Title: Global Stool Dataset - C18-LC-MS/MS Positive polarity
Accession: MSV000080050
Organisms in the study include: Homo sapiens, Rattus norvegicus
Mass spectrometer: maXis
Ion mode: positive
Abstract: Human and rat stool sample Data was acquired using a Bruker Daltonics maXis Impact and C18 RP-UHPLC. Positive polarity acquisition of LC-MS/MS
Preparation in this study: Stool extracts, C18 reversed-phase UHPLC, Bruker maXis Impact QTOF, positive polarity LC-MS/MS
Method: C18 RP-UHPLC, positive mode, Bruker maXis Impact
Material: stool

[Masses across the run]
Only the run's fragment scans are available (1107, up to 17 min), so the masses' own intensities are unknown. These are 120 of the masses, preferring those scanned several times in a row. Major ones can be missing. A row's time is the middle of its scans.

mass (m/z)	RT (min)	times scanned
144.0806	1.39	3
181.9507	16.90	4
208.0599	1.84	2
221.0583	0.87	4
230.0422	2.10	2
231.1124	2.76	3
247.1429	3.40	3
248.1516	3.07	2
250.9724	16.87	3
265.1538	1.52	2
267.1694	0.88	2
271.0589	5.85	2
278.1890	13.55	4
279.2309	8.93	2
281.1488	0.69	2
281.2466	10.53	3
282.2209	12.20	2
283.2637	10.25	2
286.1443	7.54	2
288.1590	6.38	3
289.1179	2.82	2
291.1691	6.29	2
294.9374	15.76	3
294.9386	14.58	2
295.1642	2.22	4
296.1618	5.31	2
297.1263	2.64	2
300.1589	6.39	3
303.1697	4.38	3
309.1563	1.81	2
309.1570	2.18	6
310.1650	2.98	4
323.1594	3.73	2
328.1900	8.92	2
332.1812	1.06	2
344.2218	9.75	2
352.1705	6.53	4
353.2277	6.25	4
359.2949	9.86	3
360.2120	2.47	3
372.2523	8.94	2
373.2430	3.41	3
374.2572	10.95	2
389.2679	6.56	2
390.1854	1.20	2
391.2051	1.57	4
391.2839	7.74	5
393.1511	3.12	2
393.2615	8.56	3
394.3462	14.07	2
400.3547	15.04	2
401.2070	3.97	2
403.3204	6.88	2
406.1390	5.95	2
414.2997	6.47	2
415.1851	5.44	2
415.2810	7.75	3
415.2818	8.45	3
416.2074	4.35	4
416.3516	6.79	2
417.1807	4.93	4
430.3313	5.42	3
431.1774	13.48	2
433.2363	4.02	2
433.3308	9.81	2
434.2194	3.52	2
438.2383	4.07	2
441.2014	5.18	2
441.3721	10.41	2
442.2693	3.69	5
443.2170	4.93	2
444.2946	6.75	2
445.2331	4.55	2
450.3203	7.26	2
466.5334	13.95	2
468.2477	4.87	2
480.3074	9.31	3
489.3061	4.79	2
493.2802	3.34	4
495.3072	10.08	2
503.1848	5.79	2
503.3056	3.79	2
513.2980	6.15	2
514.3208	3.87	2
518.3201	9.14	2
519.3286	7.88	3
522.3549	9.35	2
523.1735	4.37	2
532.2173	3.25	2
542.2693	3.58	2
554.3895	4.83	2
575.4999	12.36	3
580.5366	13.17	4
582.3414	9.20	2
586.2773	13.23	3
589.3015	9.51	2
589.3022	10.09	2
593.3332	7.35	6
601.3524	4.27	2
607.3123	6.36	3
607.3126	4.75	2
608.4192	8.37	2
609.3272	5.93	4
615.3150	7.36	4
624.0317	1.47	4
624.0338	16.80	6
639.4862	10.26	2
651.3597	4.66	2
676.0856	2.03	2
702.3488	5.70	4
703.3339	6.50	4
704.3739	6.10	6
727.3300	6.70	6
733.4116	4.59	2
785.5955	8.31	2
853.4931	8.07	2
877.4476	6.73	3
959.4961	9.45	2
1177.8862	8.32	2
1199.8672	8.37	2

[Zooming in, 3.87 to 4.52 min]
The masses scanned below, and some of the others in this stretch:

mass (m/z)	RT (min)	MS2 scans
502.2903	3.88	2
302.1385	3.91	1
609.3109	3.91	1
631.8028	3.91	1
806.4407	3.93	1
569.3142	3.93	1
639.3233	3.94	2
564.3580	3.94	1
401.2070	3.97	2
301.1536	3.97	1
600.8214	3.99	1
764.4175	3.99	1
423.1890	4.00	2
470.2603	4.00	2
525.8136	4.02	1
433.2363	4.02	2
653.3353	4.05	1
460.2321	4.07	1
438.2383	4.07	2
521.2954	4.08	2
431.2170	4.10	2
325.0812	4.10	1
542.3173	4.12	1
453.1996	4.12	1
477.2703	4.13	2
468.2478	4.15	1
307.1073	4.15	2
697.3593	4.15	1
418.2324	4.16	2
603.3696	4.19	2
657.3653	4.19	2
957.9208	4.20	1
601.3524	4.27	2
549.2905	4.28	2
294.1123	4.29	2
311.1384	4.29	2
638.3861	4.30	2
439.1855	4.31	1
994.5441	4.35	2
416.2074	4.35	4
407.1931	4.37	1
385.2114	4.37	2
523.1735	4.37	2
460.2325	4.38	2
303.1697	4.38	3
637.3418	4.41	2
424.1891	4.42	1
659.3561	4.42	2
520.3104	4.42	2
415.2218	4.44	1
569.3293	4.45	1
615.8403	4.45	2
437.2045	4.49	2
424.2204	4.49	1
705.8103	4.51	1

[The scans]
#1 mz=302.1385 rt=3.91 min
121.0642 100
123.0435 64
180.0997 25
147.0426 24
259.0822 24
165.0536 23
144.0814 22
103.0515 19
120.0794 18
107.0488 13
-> Ion C17H20NO4+, likely [M+H]+ of C17H19NO4; structure open.
Candidates for C17H19NO4 [M+H]+, with the chance of each: Dihydro-N-Caffeoyltyramine, O=C(CCc1ccc(O)c(O)c1)NCCc1ccc(O)cc1, p=0.23 | O=C(C=CC1C=CC(O)=C(O)C1)NCCc1ccc(O)cc1, p=0.06 | CC(NC(=O)CCc1ccc(O)c(O)c1)c1ccc(O)cc1, p=0.04 | none of these, p=0.67
Assigned peaks: m/z 259.0822 C14H13NO4+• | m/z 165.0536 C9H9O3+ | m/z 147.0426 C9H7O2+ | m/z 123.0435 C7H7O2+ | m/z 121.0642 C8H9O+ | m/z 107.0488 C7H7O+

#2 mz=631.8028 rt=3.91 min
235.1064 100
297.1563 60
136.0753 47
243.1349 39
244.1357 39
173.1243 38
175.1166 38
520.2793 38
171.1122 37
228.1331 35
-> By mass alone: 171.1122 C8H15N2O2+, 136.0753 C8H10NO+. No confident formula. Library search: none.

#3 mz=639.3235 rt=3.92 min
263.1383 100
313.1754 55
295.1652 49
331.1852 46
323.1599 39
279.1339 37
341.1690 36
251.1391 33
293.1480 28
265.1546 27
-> Best ion formula, uncertain: C30H47N4O11+.
Candidates for C30H46N4O11 [M+H]+, with the chance of each: CC(C)CC(NC(=O)C(NCC(=O)C(O)C(O)C(O)CO)C(C)O)C(=O)NC(Cc1ccccc1)C(=O)N1CCCC1C(=O)O (in silico), p=0.14 | none of these, p=0.86
Assigned peaks: m/z 341.1690 C16H25N2O6+ | m/z 331.1852 C15H27N2O6+ | m/z 323.1599 C16H23N2O5+ | m/z 313.1754 C15H25N2O5+ | m/z 295.1652 C15H23N2O4+ | m/z 293.1480 C15H21N2O4+ | m/z 279.1339 C14H19N2O4+ | m/z 265.1546 C14H21N2O3+ | m/z 263.1383 C14H19N2O3+ | m/z 251.1391 C13H19N2O3+

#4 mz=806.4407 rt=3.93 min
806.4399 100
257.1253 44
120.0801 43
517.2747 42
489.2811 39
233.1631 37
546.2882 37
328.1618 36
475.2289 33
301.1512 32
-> Best ion formula, uncertain: C37H60N9O11+.
Assigned peaks: m/z 806.4399 C37H60N9O11+ precursor | m/z 301.1512 C13H17N8O+ | m/z 257.1253 C11H13N8+ | m/z 120.0801 C8H10N+

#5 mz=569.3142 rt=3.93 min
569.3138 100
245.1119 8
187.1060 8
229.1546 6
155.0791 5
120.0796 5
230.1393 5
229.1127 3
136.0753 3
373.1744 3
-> By mass alone: 136.0753 C8H10NO+. No confident formula. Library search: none.

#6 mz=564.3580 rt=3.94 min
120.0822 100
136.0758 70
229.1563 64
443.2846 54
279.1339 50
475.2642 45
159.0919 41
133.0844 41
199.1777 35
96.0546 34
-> Composition C24H54NO13+; not identified further. This scan alone may not settle the call.

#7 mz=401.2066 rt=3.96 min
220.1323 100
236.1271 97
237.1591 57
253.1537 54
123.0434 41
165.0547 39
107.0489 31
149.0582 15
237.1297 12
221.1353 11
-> Ion C22H29N2O5+, likely [M+H]+ of C22H28N2O5; structure open. Class: Phenols.
Candidates for C22H28N2O5 [M+H]+, with the chance of each: O=C(CCc1ccc(O)cc1)NCCCCNC(=O)CCc1ccc(O)c(O)c1 (in silico), p=0.22 | none of these, p=0.78
Assigned peaks: m/z 253.1537 C13H21N2O3+ | m/z 237.1591 C13H21N2O2+ | m/z 236.1271 C13H18NO3+ | m/z 220.1323 C13H18NO2+ | m/z 165.0547 C9H9O3+ | m/z 123.0434 C7H7O2+ | m/z 107.0489 C7H7O+

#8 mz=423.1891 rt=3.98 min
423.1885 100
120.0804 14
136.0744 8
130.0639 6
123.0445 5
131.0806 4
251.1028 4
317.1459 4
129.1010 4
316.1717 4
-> Comes out with scan 7, and the two masses fit one molecule, C22H28N2O5, as [M+H]+ there and [M+Na]+ here. The ion is then C22H28N2NaO5+.
Assigned peaks: m/z 423.1885 C22H28N2NaO5+ precursor | m/z 317.1459 C15H22N2NaO4+ | m/z 136.0744 C8H10NO+ | m/z 131.0806 C5H11N2O2+ | m/z 130.0639 C9H8N+ | m/z 129.1010 C6H13N2O+ | m/z 123.0445 C7H7O2+ | m/z 120.0804 C8H10N+

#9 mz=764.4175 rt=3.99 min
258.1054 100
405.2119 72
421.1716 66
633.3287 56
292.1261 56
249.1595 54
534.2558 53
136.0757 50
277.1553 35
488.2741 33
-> Ion C36H58N7O11+, likely [M+H]+ of C36H57N7O11; structure open. Class: Carboxylic acids and derivatives.
Assigned peaks: m/z 633.3287 C35H45N4O7+ | m/z 488.2741 C26H38N3O6+ | m/z 277.1553 C18H19N3+• | m/z 249.1595 C14H21N2O2+ | m/z 136.0757 C8H10NO+

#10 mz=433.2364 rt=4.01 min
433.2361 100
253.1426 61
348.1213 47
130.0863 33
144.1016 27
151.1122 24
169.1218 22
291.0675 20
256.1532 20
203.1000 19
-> Best ion formula, uncertain: C20H37N2O6S+. This scan alone may not settle the call.
Assigned peaks: m/z 433.2361 C20H37N2O6S+ precursor | m/z 256.1532 C13H22NO4+ | m/z 253.1426 C14H21O4+ | m/z 169.1218 C10H17O2+ | m/z 151.1122 C10H15O+ | m/z 144.1016 C7H14NO2+ | m/z 130.0863 C6H12NO2+

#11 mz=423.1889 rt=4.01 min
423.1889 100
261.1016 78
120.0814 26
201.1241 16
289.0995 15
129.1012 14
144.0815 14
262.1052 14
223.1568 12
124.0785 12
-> Comes out with scan 7, and the two masses fit one molecule, C22H28N2O5, as [M+H]+ there and [M+Na]+ here. The ion is then C22H28N2NaO5+.

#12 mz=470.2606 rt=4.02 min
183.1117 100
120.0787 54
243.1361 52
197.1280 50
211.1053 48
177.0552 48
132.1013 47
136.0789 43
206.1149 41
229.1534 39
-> Ion C21H36N5O7+, likely [M+H]+ of C21H35N5O7; structure open. This scan alone may not settle the call.
Candidates for C21H35N5O7 [M+H]+, with the chance of each: CC(C)CC(NC(=O)C(CCC(N)=O)NC(=O)C(NC(=O)C1CCC(=O)N1)C(C)C)C(=O)O (in silico), p=0.06 | CCC(C)C(NC(=O)C(CCC(N)=O)NC(=O)C(NC(=O)C1CCC(=O)N1)C(C)C)C(=O)O (in silico), p=0.06 | none of these, p=0.88
Assigned peaks: m/z 229.1534 C11H21N2O3+ | m/z 197.1280 C10H17N2O2+ | m/z 183.1117 C9H15N2O2+ | m/z 132.1013 C6H14NO2+

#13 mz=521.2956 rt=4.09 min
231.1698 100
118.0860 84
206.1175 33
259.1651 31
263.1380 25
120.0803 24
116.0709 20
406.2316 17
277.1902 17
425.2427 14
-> By mass alone: 120.0803 C8H10N+, 118.0860 C5H12NO2+, 116.0709 C5H10NO2+. No confident formula. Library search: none.

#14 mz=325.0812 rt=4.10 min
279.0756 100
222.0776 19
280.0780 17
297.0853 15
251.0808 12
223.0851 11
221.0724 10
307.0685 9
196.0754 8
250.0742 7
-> Ion C17H13N2O5+, likely [M+H]+ of C17H12N2O5; structure open.
Candidates for C17H12N2O5 [M+H]+, with the chance of each: O=C(O)c1cc2c([nH]c3ccc(O)cc32)c(-c2ccc(CO)o2)n1 (in silico), p=0.12 | none of these, p=0.88
Assigned peaks: m/z 297.0853 C16H13N2O4+ | m/z 279.0756 C16H11N2O3+ | m/z 251.0808 C15H11N2O2+ | m/z 223.0851 C14H11N2O+ | m/z 222.0776 C14H10N2O+• | m/z 196.0754 C13H10NO+

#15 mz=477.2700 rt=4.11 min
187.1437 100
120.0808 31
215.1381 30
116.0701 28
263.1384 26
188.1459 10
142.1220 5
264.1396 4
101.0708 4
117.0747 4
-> Ion C24H37N4O6+, likely [M+H]+ of C24H36N4O6; structure open. Class: Polypeptides.
Candidates for C24H36N4O6 [M+H]+, with the chance of each: CCC(C)C(NC(=O)C(N)C(C)O)C(=O)NC(Cc1ccccc1)C(=O)N1CCCC1C(=O)O (in silico), p=0.13 | CC(C)CC(NC(=O)C(N)C(C)O)C(=O)NC(Cc1ccccc1)C(=O)N1CCCC1C(=O)O (in silico), p=0.08 | none of these, p=0.79
Assigned peaks: m/z 263.1384 C14H19N2O3+ | m/z 215.1381 C10H19N2O3+ | m/z 187.1437 C9H19N2O2+ | m/z 142.1220 C8H16NO+ | m/z 120.0808 C8H10N+ | m/z 116.0701 C5H10NO2+

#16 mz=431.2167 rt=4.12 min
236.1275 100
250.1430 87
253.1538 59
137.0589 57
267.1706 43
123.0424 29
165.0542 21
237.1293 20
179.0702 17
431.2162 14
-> Ion C23H31N2O6+, likely [M+H]+ of C23H30N2O6; structure open. Class: Phenols.
Candidates for C23H30N2O6 [M+H]+, with the chance of each: COc1cc(CCC(=O)NCCCCNC(=O)CCc2ccc(O)c(O)c2)ccc1O (in silico), p=0.19 | COc1ccc(CCC(=O)NCCCCNC(=O)CCc2ccc(O)c(O)c2)cc1O (in silico), p=0.04 | none of these, p=0.77
Assigned peaks: m/z 431.2162 C23H31N2O6+ precursor | m/z 267.1706 C14H23N2O3+ | m/z 253.1538 C13H21N2O3+ | m/z 250.1430 C14H20NO3+ | m/z 236.1275 C13H18NO3+ | m/z 179.0702 C10H11O3+ | m/z 165.0542 C9H9O3+ | m/z 137.0589 C8H9O2+

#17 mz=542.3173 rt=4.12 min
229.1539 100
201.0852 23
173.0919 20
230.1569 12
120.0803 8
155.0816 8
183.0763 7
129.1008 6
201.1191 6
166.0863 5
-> Ion C25H44N5O8+, likely [M+H]+ of C25H43N5O8; structure open. Class: Polypeptides.
Assigned peaks: m/z 229.1539 C11H21N2O3+ | m/z 201.0852 C6H11N5O3+• | m/z 183.0763 C8H11N2O3+ | m/z 173.0919 C7H13N2O3+ | m/z 166.0863 C9H12NO2+ | m/z 155.0816 C7H11N2O2+ | m/z 120.0803 C8H10N+

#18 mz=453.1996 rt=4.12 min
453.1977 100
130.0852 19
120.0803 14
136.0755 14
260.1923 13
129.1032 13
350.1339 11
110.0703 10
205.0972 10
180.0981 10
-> Elutes with scan 16, and together they fit one molecule, C23H30N2O6, as [M+H]+ there and [M+Na]+ here. So this ion is probably C23H30N2NaO6+.
Assigned peaks: m/z 453.1977 C23H30N2NaO6+ precursor | m/z 350.1339 C19H21NNaO4+ | m/z 180.0981 C8H15NNaO2+ | m/z 136.0755 C8H10NO+ | m/z 130.0852 C6H12NO2+ | m/z 120.0803 C8H10N+

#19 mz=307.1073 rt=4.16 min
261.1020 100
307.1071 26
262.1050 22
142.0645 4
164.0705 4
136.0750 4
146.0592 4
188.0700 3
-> Ion C18H15N2O3+, likely [M+H]+ of C18H14N2O3; structure open.
Assigned peaks: m/z 307.1071 C18H15N2O3+ precursor | m/z 261.1020 C17H13N2O+ | m/z 164.0705 C9H10NO2+ | m/z 142.0645 C10H8N+

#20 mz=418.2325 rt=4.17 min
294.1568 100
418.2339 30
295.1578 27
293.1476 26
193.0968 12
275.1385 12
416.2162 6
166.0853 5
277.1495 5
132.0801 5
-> Ranked ion formulas (unconfirmed): C22H32N3O5+ 0.18. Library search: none.

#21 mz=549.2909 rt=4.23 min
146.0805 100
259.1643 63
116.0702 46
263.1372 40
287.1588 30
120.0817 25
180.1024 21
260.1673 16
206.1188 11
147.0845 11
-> Best ion formula, uncertain: C27H41N4O8+.
Assigned peaks: m/z 287.1588 C13H23N2O5+ | m/z 263.1372 C14H19N2O3+ | m/z 259.1643 C12H23N2O4+ | m/z 146.0805 C6H12NO3+ | m/z 116.0702 C5H10NO2+

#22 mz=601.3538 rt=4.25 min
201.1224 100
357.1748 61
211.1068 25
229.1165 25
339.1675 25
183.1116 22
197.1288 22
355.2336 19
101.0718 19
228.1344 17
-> Ion C27H49N6O9+, likely [M+H]+ of C27H48N6O9; structure open. Class: Carboxylic acids and derivatives.
Assigned peaks: m/z 357.1748 C15H25N4O6+ | m/z 355.2336 C17H31N4O4+ | m/z 339.1675 C17H25NO6+• | m/z 229.1165 C8H15N5O3+• | m/z 228.1344 C10H18N3O3+ | m/z 211.1068 C10H15N2O3+ | m/z 201.1224 C9H17N2O3+ | m/z 197.1288 C10H17N2O2+ | m/z 183.1116 C9H15N2O2+

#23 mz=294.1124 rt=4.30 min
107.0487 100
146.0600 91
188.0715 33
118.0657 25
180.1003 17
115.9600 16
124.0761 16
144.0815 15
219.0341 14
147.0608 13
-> Best ion formula, uncertain: C18H16NO3+. This scan alone may not settle the call.
Assigned peaks: m/z 146.0600 C9H8NO+ | m/z 124.0761 C7H10NO+ | m/z 118.0657 C8H8N+ | m/z 107.0487 C7H7O+

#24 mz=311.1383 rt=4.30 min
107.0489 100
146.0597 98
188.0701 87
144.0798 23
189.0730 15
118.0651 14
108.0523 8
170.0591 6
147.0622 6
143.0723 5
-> Ion C18H19N2O3+, likely [M+H]+ of C18H18N2O3; structure open.
Assigned peaks: m/z 188.0701 C11H10NO2+ | m/z 170.0591 C11H8NO+ | m/z 146.0597 C9H8NO+ | m/z 144.0798 C10H10N+ | m/z 118.0651 C8H8N+ | m/z 107.0489 C7H7O+

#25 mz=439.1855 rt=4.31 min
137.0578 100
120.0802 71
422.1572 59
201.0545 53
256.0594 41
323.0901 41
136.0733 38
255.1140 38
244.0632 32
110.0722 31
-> Losses from the precursor: NH3 to 422.1572. By mass alone: 120.0802 C8H10N+. No confident formula. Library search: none.

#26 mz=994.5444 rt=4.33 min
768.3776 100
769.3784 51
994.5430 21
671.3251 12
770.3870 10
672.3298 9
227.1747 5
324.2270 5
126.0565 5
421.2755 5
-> Best ion formula, uncertain: C46H76N9O15+.
Assigned peaks: m/z 994.5430 C46H76N9O15+ precursor | m/z 421.2755 C17H37N6O6+ | m/z 324.2270 C17H30N3O3+ | m/z 227.1747 C12H23N2O2+

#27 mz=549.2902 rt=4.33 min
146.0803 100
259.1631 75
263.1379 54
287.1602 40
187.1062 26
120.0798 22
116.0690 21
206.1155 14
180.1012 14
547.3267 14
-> By mass alone: 146.0803 C6H12NO3+, 120.0798 C8H10N+. No confident formula. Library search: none.

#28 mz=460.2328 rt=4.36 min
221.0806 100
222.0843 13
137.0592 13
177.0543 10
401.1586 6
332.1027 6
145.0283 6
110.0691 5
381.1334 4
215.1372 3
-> Best ion formula, uncertain: C25H34NO7+.
Candidates for C25H34NO7 [M]+, with the chance of each: COc1cc(CC(CO)Oc2ccc(C=CC(=O)OCC[N+](C)(C)C)cc2OC)ccc1O (in silico), p=0.11 | none of these, p=0.89
Assigned peaks: m/z 401.1586 C22H25O7+ | m/z 221.0806 C12H13O4+ | m/z 177.0543 C10H9O3+ | m/z 145.0283 C9H5O2+ | m/z 137.0592 C8H9O2+

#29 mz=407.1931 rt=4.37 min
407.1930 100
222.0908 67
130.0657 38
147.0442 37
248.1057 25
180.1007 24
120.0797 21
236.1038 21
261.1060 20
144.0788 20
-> Ion C22H28N2NaO4+, likely [M+Na]+ of C22H28N2O4; structure open. Another ion of the same compound would help confirm this.
Assigned peaks: m/z 407.1930 C22H28N2NaO4+ precursor | m/z 248.1057 C17H14NO+ | m/z 236.1038 C14H15NNaO+ | m/z 222.0908 C15H12NO+ | m/z 180.1007 C10H14NO2+ | m/z 147.0442 C9H7O2+ | m/z 144.0788 C8H11NNa+ | m/z 130.0657 C9H8N+ | m/z 120.0797 C8H10N+

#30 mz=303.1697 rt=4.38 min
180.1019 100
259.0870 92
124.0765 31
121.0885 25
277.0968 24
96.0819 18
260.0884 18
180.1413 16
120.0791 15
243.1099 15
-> Ion C17H23N2O3+, likely [M+H]+ of C17H22N2O3; structure open. Much of the strong signal is not assigned to this ion.

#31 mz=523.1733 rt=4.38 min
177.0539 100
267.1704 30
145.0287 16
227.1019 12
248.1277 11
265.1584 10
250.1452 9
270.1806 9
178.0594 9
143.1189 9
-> Ion C24H31N2O9S+, likely [M+H]+ of C24H30N2O9S; structure open. Class: Cinnamic acids and derivatives. This scan alone may not settle the call.
Candidates for C24H30N2O9S [M+H]+, with the chance of each: COc1cc(CCC(=O)NCCCCNC(=O)C=Cc2ccc(OS(=O)(=O)O)c(OC)c2)ccc1O (in silico), p=0.17 | none of these, p=0.83
Assigned peaks: m/z 267.1704 C14H23N2O3+ | m/z 248.1277 C14H18NO3+ | m/z 227.1019 C10H15N2O4+ | m/z 177.0539 C10H9O3+ | m/z 145.0287 C9H5O2+

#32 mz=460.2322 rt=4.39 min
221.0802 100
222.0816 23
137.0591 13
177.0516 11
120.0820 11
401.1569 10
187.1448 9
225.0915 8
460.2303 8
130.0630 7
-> Best ion formula, uncertain: C25H34NO7+.
Assigned peaks: m/z 460.2303 C25H34NO7+ precursor | m/z 401.1569 C22H25O7+ | m/z 221.0802 C12H13O4+ | m/z 137.0591 C8H9O2+

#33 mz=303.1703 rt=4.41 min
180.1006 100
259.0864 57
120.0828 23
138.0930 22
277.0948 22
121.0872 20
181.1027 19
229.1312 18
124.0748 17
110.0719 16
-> Best ion formula, uncertain: C17H23N2O3+. Much of the strong signal is not assigned to this ion.

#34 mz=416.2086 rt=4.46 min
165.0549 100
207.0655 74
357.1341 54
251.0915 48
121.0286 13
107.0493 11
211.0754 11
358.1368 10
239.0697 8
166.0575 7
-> Best ion formula, uncertain: C23H30NO6+.
Assigned peaks: m/z 251.0915 C13H15O5+ | m/z 239.0697 C15H11O3+ | m/z 211.0754 C14H11O2+ | m/z 207.0655 C11H11O4+ | m/z 165.0549 C9H9O3+ | m/z 121.0286 C7H5O2+ | m/z 107.0493 C7H7O+

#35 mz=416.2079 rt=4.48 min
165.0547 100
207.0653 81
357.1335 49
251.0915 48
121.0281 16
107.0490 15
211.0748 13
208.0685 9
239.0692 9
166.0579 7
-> Best ion formula, uncertain: C23H30NO6+.
Assigned peaks: m/z 357.1335 C20H21O6+ | m/z 251.0915 C13H15O5+ | m/z 239.0692 C15H11O3+ | m/z 211.0748 C14H11O2+ | m/z 207.0653 C11H11O4+ | m/z 165.0547 C9H9O3+ | m/z 121.0281 C7H5O2+ | m/z 107.0490 C7H7O+

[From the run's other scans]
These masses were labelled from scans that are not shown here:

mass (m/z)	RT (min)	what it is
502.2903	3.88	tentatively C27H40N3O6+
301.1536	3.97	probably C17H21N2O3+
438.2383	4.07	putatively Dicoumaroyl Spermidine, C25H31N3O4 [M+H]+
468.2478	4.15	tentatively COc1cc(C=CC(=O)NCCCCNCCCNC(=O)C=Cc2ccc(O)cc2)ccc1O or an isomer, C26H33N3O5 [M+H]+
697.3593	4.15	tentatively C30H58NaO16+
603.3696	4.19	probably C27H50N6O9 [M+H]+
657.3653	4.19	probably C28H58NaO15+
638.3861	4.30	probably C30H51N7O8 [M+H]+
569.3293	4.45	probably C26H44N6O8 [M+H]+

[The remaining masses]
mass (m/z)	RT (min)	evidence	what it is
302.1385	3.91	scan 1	probably C17H19NO4 [M+H]+
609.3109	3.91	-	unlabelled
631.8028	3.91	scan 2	unlabelled
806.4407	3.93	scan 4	tentatively C37H60N9O11+
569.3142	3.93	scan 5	unlabelled
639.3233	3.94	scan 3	tentatively C30H47N4O11+
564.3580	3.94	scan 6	probably C24H54NO13+
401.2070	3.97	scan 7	probably C22H28N2O5 [M+H]+
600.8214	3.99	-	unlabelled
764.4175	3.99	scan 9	probably C36H57N7O11 [M+H]+
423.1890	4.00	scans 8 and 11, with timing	probably [M+Na]+ of the molecule that gives 401.2070 (C22H28N2O5)
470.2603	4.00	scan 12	probably C21H35N5O7 [M+H]+
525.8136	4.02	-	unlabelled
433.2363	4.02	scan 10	tentatively C20H37N2O6S+
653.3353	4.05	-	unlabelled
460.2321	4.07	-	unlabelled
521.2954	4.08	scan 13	unlabelled
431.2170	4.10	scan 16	probably C23H30N2O6 [M+H]+
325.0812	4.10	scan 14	probably C17H12N2O5 [M+H]+
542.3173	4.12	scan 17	probably C25H43N5O8 [M+H]+
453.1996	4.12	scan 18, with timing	probably [M+Na]+ of the molecule that gives 431.2170 (C23H30N2O6)
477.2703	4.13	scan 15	probably C24H36N4O6 [M+H]+
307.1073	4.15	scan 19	probably C18H14N2O3 [M+H]+
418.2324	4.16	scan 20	unlabelled
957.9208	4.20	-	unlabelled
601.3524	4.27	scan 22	probably C27H48N6O9 [M+H]+
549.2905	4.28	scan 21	tentatively C27H41N4O8+
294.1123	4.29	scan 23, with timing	probably [M+H-NH3]+ of the molecule that gives 311.1384 (C18H18N2O3)
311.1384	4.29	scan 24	probably C18H18N2O3 [M+H]+
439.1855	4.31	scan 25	unlabelled
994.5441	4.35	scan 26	tentatively C46H76N9O15+
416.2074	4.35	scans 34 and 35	tentatively C23H30NO6+
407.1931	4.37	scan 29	probably C22H28N2O4 [M+Na]+
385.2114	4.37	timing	probably [M+H]+ of the molecule that gives 407.1931 (C22H28N2O4)
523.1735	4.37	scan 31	probably C24H30N2O9S [M+H]+
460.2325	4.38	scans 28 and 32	tentatively C25H34NO7+
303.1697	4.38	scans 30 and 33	probably C17H22N2O3 [M+H]+ (the spectrum may be mixed)
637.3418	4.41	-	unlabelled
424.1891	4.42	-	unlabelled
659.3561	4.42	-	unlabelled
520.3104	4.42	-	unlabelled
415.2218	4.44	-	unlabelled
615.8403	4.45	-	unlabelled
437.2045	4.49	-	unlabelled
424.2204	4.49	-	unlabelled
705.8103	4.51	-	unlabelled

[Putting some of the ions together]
- At 3.97 min, 2 masses probably come from one molecule, C22H28N2O5: 401.2070 [M+H]+ and 423.1890 [M+Na]+.
- At 4.10 min, 2 masses probably come from one molecule, C23H30N2O6: 431.2170 [M+H]+ and 453.1996 [M+Na]+.
- At 4.29 min, 2 masses probably come from one molecule, C18H18N2O3: 311.1384 [M+H]+ and 294.1123 [M+H-NH3]+.
- At 4.37 min, 2 masses probably come from one molecule, C22H28N2O4: 407.1931 [M+Na]+ and 385.2114 [M+H]+.